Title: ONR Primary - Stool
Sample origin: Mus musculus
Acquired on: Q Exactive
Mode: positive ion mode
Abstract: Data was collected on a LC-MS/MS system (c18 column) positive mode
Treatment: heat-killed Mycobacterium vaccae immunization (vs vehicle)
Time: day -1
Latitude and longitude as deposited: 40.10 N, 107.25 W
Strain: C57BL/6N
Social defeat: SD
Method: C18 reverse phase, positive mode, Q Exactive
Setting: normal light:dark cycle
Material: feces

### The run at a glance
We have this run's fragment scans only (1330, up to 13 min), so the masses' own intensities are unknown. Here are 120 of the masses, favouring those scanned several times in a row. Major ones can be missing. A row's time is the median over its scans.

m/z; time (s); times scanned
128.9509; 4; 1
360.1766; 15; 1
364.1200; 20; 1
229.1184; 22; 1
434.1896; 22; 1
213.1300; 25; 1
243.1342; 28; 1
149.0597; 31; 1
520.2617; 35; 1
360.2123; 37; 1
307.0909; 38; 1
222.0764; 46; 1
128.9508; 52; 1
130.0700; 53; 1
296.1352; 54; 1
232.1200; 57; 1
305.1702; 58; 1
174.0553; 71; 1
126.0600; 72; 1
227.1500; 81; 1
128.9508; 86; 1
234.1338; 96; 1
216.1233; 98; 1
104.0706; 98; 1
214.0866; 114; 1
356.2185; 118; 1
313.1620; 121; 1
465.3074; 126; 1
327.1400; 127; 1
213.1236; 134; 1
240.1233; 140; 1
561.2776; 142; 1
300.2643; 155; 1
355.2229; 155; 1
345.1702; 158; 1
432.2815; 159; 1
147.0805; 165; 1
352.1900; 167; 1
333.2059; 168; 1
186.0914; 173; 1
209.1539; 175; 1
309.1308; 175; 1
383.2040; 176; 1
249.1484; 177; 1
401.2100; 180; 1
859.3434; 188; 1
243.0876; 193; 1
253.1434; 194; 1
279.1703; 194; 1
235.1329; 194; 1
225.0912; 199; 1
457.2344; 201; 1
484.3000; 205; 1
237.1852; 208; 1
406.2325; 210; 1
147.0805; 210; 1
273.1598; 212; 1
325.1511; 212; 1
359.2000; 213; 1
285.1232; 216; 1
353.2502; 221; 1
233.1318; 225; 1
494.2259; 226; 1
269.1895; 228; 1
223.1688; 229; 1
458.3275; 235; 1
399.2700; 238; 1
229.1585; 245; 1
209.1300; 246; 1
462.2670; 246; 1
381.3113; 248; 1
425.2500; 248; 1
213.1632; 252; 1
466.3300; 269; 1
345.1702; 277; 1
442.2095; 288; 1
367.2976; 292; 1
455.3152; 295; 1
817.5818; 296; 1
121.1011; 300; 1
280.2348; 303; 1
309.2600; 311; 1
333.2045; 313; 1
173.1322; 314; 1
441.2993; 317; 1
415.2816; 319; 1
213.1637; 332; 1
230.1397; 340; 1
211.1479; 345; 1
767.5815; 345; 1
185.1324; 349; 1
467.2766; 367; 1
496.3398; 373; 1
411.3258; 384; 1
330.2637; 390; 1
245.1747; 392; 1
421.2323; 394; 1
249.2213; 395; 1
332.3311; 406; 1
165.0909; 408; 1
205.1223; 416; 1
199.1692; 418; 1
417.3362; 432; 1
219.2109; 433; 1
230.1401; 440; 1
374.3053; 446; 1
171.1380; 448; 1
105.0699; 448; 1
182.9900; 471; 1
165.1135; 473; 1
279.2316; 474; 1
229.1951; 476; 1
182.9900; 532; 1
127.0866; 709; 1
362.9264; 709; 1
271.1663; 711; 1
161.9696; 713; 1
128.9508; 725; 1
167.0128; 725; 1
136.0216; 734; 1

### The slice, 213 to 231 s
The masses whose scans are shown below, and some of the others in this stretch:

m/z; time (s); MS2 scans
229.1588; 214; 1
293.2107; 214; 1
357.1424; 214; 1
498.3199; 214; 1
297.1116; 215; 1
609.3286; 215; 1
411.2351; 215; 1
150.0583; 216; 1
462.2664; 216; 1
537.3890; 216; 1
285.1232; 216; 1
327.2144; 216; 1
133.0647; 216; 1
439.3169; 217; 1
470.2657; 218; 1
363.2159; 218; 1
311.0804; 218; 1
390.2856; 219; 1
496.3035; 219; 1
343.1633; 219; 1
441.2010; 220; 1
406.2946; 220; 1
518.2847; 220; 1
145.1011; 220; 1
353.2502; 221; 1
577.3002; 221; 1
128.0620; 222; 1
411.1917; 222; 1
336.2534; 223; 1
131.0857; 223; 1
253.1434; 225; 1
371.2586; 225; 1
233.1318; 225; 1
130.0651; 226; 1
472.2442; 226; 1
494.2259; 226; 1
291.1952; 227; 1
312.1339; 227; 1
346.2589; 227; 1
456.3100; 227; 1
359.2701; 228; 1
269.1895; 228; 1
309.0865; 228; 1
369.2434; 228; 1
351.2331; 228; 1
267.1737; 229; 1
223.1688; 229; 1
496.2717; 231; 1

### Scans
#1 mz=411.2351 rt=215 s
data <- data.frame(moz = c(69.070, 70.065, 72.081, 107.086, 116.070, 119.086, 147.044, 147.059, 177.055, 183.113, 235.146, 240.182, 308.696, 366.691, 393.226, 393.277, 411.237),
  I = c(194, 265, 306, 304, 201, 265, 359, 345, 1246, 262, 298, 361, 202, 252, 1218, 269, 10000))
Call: Precursor loses H2O to 393.226. Small ions: 119.086 C9H11+, 116.070 C5H10NO2+, 107.086 C8H11+, 72.081 C4H10N+, 70.065 C4H8N+, 69.070 C5H9+. Possible markers: 70.065 (proline immonium).

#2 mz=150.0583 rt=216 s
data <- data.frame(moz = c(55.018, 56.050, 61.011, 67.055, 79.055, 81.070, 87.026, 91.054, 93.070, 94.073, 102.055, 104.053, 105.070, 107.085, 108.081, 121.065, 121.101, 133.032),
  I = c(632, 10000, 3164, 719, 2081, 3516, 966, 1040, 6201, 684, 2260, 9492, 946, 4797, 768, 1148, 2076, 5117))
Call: [M+H]+ of C5H11NO2S: Methionine, CSCCC(N)C(=O)O. Likely class: Carboxylic acids and derivatives.
Assigned peaks: 133.032 C5H9O2S+ | 104.053 C4H10NS+ | 102.055 C4H8NO2+ | 87.026 C4H7S+ | 67.055 C5H7+ | 61.011 C2H5S+ | 56.050 C3H6N+ | 55.018 C3H3O+
Ranked candidates for C5H11NO2S [M+H]+: Methionine, CSCCC(N)C(=O)O (0.97) | none of these (0.03)

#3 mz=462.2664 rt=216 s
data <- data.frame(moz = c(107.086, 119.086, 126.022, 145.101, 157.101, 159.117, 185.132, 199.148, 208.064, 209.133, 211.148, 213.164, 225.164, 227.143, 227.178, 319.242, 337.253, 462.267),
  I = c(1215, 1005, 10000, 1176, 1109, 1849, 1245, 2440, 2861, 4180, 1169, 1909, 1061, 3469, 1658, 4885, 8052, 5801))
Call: Tentative composition C26H40NO4S+.
Assigned peaks: 462.267 precursor | 337.253 C24H33O+ | 319.242 C24H31+ | 227.143 C16H19O+ | 225.164 C17H21+ | 213.164 C16H21+ | 211.148 C16H19+ | 209.133 C16H17+ | 208.064 C7H14NO4S+ | 199.148 C15H19+ | 185.132 C14H17+ | 159.117 C12H15+ | 157.101 C12H13+ | 145.101 C11H13+ | 126.022 C2H8NO3S+ | 119.086 C9H11+ | 107.086 C8H11+

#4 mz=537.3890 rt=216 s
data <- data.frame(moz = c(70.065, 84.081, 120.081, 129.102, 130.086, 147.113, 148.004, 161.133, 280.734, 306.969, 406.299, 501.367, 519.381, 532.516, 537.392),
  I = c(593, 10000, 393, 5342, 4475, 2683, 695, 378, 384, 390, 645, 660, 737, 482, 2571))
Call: Likely formula C30H52N2O6 ([M+H]+, ion C30H53N2O6+). Likely class: Steroids and steroid derivatives.
Assigned peaks: 537.392 precursor | 519.381 C30H51N2O5+ | 147.113 C6H15N2O2+ | 130.086 C6H12NO2+ | 129.102 C6H13N2O+ | 84.081 C5H10N+ | 70.065 C4H8N+
Ranked candidates for C30H52N2O6 [M+H]+: Lys-bMCA, CC(CCC(=O)NC(CCCCN)C(=O)O)C1CCC2C3C(O)C(O)C4CC(O)CCC4(C)C3CCC12C (in silico) (0.07) | Lys-CA, CC(CCC(=O)NC(CCCCN)C(=O)O)C1CCC2C3C(O)CC4CC(O)CCC4(C)C3CC(O)C12C (0.05) | none of these (0.88)

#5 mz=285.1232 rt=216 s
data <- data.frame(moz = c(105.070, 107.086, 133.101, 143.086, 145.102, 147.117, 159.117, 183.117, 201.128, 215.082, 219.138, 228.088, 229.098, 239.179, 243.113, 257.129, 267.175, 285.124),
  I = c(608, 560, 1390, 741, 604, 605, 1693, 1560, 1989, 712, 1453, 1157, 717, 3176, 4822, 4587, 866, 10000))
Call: Tentative composition C16H17N2O3+. A better scan would help confirm this.
Assigned peaks: 285.124 precursor | 257.129 C15H17N2O2+ | 243.113 C14H15N2O2+ | 229.098 C13H13N2O2+ | 215.082 C12H11N2O2+ | 201.128 C14H17O+ | 183.117 C14H15+ | 159.117 C12H15+ | 145.102 C11H13+ | 143.086 C11H11+ | 133.101 C10H13+ | 107.086 C8H11+ | 105.070 C8H9+

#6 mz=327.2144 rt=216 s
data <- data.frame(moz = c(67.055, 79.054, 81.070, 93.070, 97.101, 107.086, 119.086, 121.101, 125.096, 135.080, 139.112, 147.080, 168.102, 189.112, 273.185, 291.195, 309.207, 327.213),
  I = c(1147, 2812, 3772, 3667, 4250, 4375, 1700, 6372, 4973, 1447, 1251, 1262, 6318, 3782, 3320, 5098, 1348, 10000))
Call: Precursor loses 2 H2O to 291.195. Small ions: 125.096 C8H13O+, 121.101 C9H13+, 119.086 C9H11+, 107.086 C8H11+, 97.101 C7H13+, 93.070 C7H9+, 81.070 C6H9+, 79.054 C6H7+, 67.055 C5H7+.

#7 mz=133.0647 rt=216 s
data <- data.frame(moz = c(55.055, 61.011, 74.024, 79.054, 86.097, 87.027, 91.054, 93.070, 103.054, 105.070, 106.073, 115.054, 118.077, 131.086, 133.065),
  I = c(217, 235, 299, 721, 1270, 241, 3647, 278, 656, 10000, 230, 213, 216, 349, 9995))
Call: C9H8O, seen as [M+H]+. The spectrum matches cinnamaldehyde, O=CC=Cc1ccccc1 (MSI level 2). (Phenylpropanoids and polyketides > Cinnamaldehydes).
Assigned peaks: 133.065 precursor | 115.054 C9H7+ | 105.070 C8H9+ | 103.054 C8H7+ | 91.054 C7H7+ benzyl/tropylium | 79.054 C6H7+ from *c1ccccc1

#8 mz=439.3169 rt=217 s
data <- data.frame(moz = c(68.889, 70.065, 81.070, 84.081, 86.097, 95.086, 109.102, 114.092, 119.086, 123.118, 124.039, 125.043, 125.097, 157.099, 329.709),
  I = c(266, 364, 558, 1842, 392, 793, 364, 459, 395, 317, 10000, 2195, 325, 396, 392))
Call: Small ions: 124.039 C6H6NO2+, 95.086 C7H11+, 84.081 C5H10N+, 81.070 C6H9+. Possible markers: 84.081 (lysine or pipecolate immonium).

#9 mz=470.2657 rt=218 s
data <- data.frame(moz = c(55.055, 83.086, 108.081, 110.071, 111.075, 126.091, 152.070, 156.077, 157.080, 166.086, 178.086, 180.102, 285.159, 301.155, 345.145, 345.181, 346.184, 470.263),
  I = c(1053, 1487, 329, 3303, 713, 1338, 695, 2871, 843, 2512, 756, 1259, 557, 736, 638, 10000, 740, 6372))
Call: Tentative formulas, best first: C26H36N3O5+, score 0.11. Small ions: 156.077 C6H10N3O2+, 126.091 C7H12NO+, 110.071 C5H8N3+, 83.086 C6H11+, 55.055 C4H7+. Possible markers: 110.071 (histidine immonium).

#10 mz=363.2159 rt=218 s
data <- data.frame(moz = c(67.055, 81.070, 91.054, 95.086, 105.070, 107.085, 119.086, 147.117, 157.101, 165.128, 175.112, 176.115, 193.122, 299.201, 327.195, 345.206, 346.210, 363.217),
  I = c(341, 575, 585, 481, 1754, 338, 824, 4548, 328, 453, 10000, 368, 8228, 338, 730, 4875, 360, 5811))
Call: Ion formula C21H31O5+; adduct and structure open.
Assigned peaks: 363.217 precursor | 345.206 C21H29O4+ | 327.195 C21H27O3+ | 193.122 C12H17O2+ | 175.112 C12H15O+ | 165.128 C11H17O+ | 147.117 C11H15+ | 119.086 C9H11+ | 105.070 C8H9+ | 95.086 C7H11+ | 91.054 C7H7+ | 81.070 C6H9+

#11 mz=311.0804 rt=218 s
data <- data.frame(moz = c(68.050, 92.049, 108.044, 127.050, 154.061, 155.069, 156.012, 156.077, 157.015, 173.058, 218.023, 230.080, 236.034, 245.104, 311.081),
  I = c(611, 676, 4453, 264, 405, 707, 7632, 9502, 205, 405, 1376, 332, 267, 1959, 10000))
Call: Level 2: Sulfadimethoxine | C12H14N4O4S | [M+H]+ | COc1cc(NS(=O)(=O)c2ccc(N)cc2)nc(OC)n1. (Benzene and substituted derivatives).
Assigned peaks: 311.081 precursor | 245.104 C12H13N4O2+ | 218.023 C6H8N3O4S+ from *S(=O)(=O)Nc1cc(OC)nc(OC)n1 | 156.077 C6H10N3O2+ from *Nc1cc(OC)nc(OC)n1 | 156.012 C6H6NO2S+ from *S(=O)(=O)c1ccc(N)cc1 | 154.061 C6H8N3O2+ from *Nc1cc(OC)nc(OC)n1 | 127.050 C5H7N2O2+ | 108.044 C6H6NO+ | 92.049 C6H6N+ from *c1ccc(N)cc1

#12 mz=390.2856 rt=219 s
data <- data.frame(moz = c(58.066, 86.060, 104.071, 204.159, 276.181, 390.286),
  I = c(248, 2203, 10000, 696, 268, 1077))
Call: Tentative composition C20H40NO6+. Another ion of the same compound would help confirm this.
Assigned peaks: 390.286 precursor | 204.159 C10H22NO3+

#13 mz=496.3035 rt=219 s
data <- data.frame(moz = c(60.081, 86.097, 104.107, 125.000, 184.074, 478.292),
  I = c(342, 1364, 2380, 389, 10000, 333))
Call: Lipid PC 15:0 (C23H46NO8P, [M+H]+); chains and positions are not fixed.
Assigned peaks: 184.074 C5H15NO4P+ | 104.107 C5H14NO+ | 86.097 C5H12N+

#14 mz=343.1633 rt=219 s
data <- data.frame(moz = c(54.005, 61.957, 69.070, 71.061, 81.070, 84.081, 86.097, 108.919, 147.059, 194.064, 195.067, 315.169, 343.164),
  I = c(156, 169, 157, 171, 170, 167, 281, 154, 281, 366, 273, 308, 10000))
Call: Tentative composition C17H24N2NaO4+. A better scan would help confirm this.
Assigned peaks: 343.164 precursor | 315.169 C16H24N2NaO3+ | 195.067 C11H10NNaO+• | 86.097 C5H12N+ | 84.081 C5H10N+ | 81.070 C6H9+ | 71.061 C3H7N2+ | 69.070 C5H9+

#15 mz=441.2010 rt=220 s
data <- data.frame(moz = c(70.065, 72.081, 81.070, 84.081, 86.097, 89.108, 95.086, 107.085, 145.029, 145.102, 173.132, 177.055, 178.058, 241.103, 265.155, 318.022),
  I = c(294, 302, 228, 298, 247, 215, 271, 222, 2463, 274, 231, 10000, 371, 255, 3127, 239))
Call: [M+H]+ of C24H28N2O6: Diferuloyl putrescine, COc1cc(C=CC(=O)NCCCCNC(=O)C=Cc2ccc(O)c(OC)c2)ccc1O. Likely class: Cinnamic acids and derivatives.
Assigned peaks: 265.155 C14H21N2O3+ from *NCCCCNC(=O)C=Cc1ccc(O)c(OC)c1 | 177.055 C10H9O3+ feruloyl acylium | 145.029 C9H5O2+
Ranked candidates for C24H28N2O6 [M+H]+: Diferuloyl putrescine, COc1cc(C=CC(=O)NCCCCNC(=O)C=Cc2ccc(O)c(OC)c2)ccc1O (0.94) | none of these (0.06)

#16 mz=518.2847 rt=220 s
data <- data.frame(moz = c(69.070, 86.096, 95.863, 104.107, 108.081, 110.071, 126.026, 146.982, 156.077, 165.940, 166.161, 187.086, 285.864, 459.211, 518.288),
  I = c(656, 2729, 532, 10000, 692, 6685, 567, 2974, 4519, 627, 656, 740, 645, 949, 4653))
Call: Elutes with scan 13, and the two masses fit one molecule, C23H46NO8P, as [M+H]+ there and [M+Na]+ here. A weak lead: PC 15:0, C23H46NO8P, [M+Na]+. Another ion of the same compound would help confirm this.
Assigned peaks: 518.288 precursor | 459.211 C20H37NaO8P+ | 146.982 C2H5NaO4P+ | 108.081 C7H10N+ | 104.107 C5H14NO+ | 86.096 C5H12N+ | 69.070 C5H9+

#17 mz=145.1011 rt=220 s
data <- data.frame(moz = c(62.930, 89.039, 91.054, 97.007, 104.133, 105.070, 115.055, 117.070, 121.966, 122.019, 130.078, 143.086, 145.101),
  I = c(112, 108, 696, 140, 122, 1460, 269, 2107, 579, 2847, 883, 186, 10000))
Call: Ion formula C11H13+; adduct and structure open.
Assigned peaks: 145.101 precursor | 130.078 C10H10+• | 117.070 C9H9+ | 115.055 C9H7+ | 105.070 C8H9+ | 91.054 C7H7+
Ranked candidates for C11H14O [M+H-H2O]+: 4-methyl-1,2,3,4-tetrahydronaphthalen-1-ol, CC1CCC(O)c2ccccc21 (0.07) | 1-methyl-3,4-dihydro-2H-naphthalen-1-ol, CC1(O)CCCc2ccccc21 (0.07) | 2,2-dimethyl-1,3-dihydroinden-1-ol, CC1(C)Cc2ccccc2C1O (0.03) | none of these (0.83)

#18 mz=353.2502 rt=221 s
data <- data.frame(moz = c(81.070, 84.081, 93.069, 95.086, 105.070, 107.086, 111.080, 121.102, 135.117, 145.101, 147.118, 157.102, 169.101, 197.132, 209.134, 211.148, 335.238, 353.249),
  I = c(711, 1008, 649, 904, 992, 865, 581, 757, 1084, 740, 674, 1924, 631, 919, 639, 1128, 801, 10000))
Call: Small ions: 147.118 C11H15+, 145.101 C11H13+, 135.117 C10H15+, 121.102 C9H13+, 107.086 C8H11+, 105.070 C8H9+, 95.086 C7H11+, 93.069 C7H9+, 84.081 C5H10N+, 81.070 C6H9+. Possible markers: 84.081 (lysine or pipecolate immonium).

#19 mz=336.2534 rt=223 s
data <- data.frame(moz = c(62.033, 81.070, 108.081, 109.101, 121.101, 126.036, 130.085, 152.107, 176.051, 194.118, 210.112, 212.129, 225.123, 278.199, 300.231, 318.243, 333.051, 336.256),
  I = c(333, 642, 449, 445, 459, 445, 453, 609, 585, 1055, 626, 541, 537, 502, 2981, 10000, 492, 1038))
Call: Likely formula C20H33NO3 ([M+H]+, ion C20H34NO3+).
Assigned peaks: 336.256 precursor | 318.243 C20H32NO2+ | 300.231 C20H30NO+ | 212.129 C11H18NO3+ | 194.118 C11H16NO2+ | 152.107 C9H14NO+ | 121.101 C9H13+ | 109.101 C8H13+ | 108.081 C7H10N+ | 81.070 C6H9+

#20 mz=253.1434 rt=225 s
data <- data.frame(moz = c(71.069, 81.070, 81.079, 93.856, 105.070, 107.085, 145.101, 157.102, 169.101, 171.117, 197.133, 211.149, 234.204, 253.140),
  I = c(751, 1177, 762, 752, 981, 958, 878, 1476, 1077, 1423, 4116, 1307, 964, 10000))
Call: Precursor loses C6H10O4 to 107.085. Small ions: 145.101 C11H13+, 107.085 C8H11+, 105.070 C8H9+, 81.070 C6H9+.

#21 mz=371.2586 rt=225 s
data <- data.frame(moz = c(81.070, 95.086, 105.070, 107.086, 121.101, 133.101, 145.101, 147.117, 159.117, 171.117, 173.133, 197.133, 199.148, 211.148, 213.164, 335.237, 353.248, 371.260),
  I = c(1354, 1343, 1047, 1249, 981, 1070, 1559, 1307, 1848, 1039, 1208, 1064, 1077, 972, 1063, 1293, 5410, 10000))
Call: Ion formula C24H35O3+; adduct and structure open. Likely class: Steroids and steroid derivatives.
Assigned peaks: 371.260 precursor | 353.248 C24H33O2+ | 335.237 C24H31O+ | 213.164 C16H21+ | 211.148 C16H19+ | 199.148 C15H19+ | 197.133 C15H17+ | 173.133 C13H17+ | 171.117 C13H15+ | 159.117 C12H15+ | 147.117 C11H15+ | 145.101 C11H13+ | 133.101 C10H13+ | 121.101 C9H13+ | 107.086 C8H11+ | 105.070 C8H9+ | 95.086 C7H11+ | 81.070 C6H9+

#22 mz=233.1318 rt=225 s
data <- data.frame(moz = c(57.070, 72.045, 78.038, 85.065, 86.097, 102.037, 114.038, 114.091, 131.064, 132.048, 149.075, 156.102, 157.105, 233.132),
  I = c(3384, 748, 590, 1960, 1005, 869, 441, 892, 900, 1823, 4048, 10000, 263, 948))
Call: Likely formula C10H20N2O2S ([M+H]+, ion C10H21N2O2S+). Likely class: Carboxylic acids and derivatives.
Assigned peaks: 233.132 precursor | 156.102 C8H14NO2+ | 149.075 C5H13N2OS+ | 132.048 C5H10NOS+ | 131.064 C5H11N2S+ | 114.091 C6H12NO+ | 114.038 C5H8NS+ | 102.037 C4H8NS+ | 86.097 C5H12N+ | 85.065 C5H9O+ | 78.038 C2H8NS+ | 72.045 C3H6NO+ | 57.070 C4H9+
Ranked candidates for C10H20N2O2S [M+H]+: CCC(C)C(=O)NCCC(=O)NCCS (in silico) (0.15) | none of these (0.85)

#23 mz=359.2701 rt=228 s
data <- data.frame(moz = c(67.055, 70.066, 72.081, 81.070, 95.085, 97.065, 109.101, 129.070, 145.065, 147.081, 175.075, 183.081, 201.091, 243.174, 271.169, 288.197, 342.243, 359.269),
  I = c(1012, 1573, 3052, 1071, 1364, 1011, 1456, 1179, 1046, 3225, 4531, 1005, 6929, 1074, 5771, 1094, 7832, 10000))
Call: Tentative composition C22H35N2O2+.
Assigned peaks: 359.269 precursor | 342.243 C22H32NO2+ | 288.197 C18H26NO2+ | 271.169 C18H23O2+ | 243.174 C17H23O+ | 201.091 C13H13O2+ | 183.081 C13H11O+ | 175.075 C11H11O2+ | 147.081 C10H11O+ | 145.065 C10H9O+ | 129.070 C10H9+ | 109.101 C8H13+ | 97.065 C6H9O+ | 95.085 C7H11+ | 81.070 C6H9+ | 72.081 C4H10N+ | 70.066 C4H8N+ | 67.055 C5H7+

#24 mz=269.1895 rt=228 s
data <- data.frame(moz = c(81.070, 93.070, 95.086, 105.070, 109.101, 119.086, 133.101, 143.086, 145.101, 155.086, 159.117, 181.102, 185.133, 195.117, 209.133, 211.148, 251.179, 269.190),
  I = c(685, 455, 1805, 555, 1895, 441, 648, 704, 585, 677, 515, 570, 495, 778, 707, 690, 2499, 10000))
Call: Ion formula C19H25O+; adduct and structure open.
Assigned peaks: 269.190 precursor | 251.179 C19H23+ | 211.148 C16H19+ | 209.133 C16H17+ | 195.117 C15H15+ | 185.133 C14H17+ | 181.102 C14H13+ | 159.117 C12H15+ | 155.086 C12H11+ | 145.101 C11H13+ | 143.086 C11H11+ | 133.101 C10H13+ | 119.086 C9H11+ | 109.101 C8H13+ | 105.070 C8H9+ | 95.086 C7H11+ | 93.070 C7H9+ | 81.070 C6H9+

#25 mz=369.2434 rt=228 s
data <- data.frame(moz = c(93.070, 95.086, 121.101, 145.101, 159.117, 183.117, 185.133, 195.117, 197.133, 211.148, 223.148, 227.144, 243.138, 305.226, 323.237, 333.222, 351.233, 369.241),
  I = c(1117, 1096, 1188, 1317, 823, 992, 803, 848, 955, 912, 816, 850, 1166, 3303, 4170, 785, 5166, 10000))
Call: Ion formula C24H33O3+; adduct and structure open.
Assigned peaks: 369.241 precursor | 351.233 C24H31O2+ | 333.222 C24H29O+ | 323.237 C23H31O+ | 305.226 C23H29+ | 243.138 C16H19O2+ | 227.144 C16H19O+ | 223.148 C17H19+ | 211.148 C16H19+ | 197.133 C15H17+ | 195.117 C15H15+ | 185.133 C14H17+ | 183.117 C14H15+ | 159.117 C12H15+ | 145.101 C11H13+ | 121.101 C9H13+ | 95.086 C7H11+ | 93.070 C7H9+

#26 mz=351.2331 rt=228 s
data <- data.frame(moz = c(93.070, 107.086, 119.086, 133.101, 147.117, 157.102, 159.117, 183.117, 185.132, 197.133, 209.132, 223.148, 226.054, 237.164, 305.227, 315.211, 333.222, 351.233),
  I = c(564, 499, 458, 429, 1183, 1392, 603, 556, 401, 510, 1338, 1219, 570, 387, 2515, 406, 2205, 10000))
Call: Ion formula C24H31O2+; adduct and structure open.
Assigned peaks: 351.233 precursor | 333.222 C24H29O+ | 315.211 C24H27+ | 305.227 C23H29+ | 237.164 C18H21+ | 223.148 C17H19+ | 197.133 C15H17+ | 185.132 C14H17+ | 183.117 C14H15+ | 159.117 C12H15+ | 157.102 C12H13+ | 147.117 C11H15+ | 133.101 C10H13+ | 119.086 C9H11+ | 107.086 C8H11+ | 93.070 C7H9+

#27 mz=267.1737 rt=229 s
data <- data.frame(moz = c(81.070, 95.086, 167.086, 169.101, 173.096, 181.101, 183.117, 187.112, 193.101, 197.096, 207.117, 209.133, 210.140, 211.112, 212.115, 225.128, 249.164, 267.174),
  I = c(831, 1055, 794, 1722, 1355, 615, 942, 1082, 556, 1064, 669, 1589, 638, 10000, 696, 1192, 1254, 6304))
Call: Ion formula C19H23O+; adduct and structure open.
Assigned peaks: 267.174 precursor | 249.164 C19H21+ | 225.128 C16H17O+ | 211.112 C15H15O+ | 209.133 C16H17+ | 207.117 C16H15+ | 197.096 C14H13O+ | 193.101 C15H13+ | 187.112 C13H15O+ | 183.117 C14H15+ | 181.101 C14H13+ | 173.096 C12H13O+ | 169.101 C13H13+ | 167.086 C13H11+ | 95.086 C7H11+ | 81.070 C6H9+
Ranked candidates for C19H24O2 [M+H-H2O]+: Methyltrienolone, CC1(O)CCC2C3CCC4=CC(=O)CCC4=C3C=CC21C (0.40) | CC(=O)c1ccc2c(c1)CCC1C(C)(CO)C=CCC21C (in silico) (0.05) | CC(=O)c1ccc2c(c1)C=C1CCC(O)C(C)(C)C1CC2 (0.03) | none of these (0.52)

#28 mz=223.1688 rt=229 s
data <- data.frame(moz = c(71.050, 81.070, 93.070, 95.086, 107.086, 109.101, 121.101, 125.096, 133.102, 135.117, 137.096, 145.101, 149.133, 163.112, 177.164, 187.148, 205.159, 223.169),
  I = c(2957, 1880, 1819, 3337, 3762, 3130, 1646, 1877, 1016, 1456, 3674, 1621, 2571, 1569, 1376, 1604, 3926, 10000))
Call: Ion formula C14H23O2+; adduct and structure open.
Assigned peaks: 223.169 precursor | 205.159 C14H21O+ | 187.148 C14H19+ | 177.164 C13H21+ | 163.112 C11H15O+ | 149.133 C11H17+ | 145.101 C11H13+ | 137.096 C9H13O+ | 135.117 C10H15+ | 133.102 C10H13+ | 125.096 C8H13O+ | 121.101 C9H13+ | 109.101 C8H13+ | 107.086 C8H11+ | 95.086 C7H11+ | 93.070 C7H9+ | 81.070 C6H9+ | 71.050 C4H7O+

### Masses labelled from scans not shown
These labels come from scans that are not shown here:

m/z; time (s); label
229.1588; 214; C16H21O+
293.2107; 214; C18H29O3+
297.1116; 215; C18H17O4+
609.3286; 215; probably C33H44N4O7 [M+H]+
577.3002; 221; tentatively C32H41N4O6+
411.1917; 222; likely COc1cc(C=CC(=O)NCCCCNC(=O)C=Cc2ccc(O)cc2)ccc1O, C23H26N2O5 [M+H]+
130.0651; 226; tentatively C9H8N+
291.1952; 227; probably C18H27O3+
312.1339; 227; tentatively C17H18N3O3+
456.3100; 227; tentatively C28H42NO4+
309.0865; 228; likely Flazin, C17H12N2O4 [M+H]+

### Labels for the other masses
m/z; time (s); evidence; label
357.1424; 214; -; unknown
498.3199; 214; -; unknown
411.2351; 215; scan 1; unknown
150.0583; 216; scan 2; Methionine, C5H11NO2S [M+H]+
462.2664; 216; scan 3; tentatively C26H40NO4S+
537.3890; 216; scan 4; probably C30H52N2O6 [M+H]+
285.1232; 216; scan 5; tentatively C16H17N2O3+
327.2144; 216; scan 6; unknown
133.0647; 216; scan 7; putatively cinnamaldehyde, C9H8O [M+H]+
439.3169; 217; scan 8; unknown
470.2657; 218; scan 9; unknown
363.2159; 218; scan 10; C21H31O5+
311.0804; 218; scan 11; putatively Sulfadimethoxine, C12H14N4O4S [M+H]+, often an added standard
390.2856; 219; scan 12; tentatively C20H40NO6+
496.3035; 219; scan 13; PC 15:0, C23H46NO8P [M+H]+
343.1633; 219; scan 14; tentatively C17H24N2NaO4+
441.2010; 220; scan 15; Diferuloyl putrescine, C24H28N2O6 [M+H]+
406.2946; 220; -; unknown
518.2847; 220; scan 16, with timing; probably [M+Na]+ of the molecule that gives 496.3035 (PC 15:0)
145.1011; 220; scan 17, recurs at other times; C11H13+ (perhaps background, or a peak's tail)
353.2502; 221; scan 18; unknown
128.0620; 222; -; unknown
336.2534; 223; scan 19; probably C20H33NO3 [M+H]+
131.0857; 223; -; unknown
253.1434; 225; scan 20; unknown
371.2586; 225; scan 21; C24H35O3+
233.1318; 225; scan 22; probably C10H20N2O2S [M+H]+
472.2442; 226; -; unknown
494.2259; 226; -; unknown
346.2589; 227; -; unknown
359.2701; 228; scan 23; tentatively C22H35N2O2+
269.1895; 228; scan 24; C19H25O+
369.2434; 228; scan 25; C24H33O3+
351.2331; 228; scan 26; C24H31O2+
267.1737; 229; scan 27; C19H23O+
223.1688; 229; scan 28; C14H23O2+
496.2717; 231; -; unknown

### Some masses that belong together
- At 219 s, 2 masses probably come from one molecule, PC 15:0 (C23H46NO8P): 496.3035 [M+H]+ and 518.2847 [M+Na]+.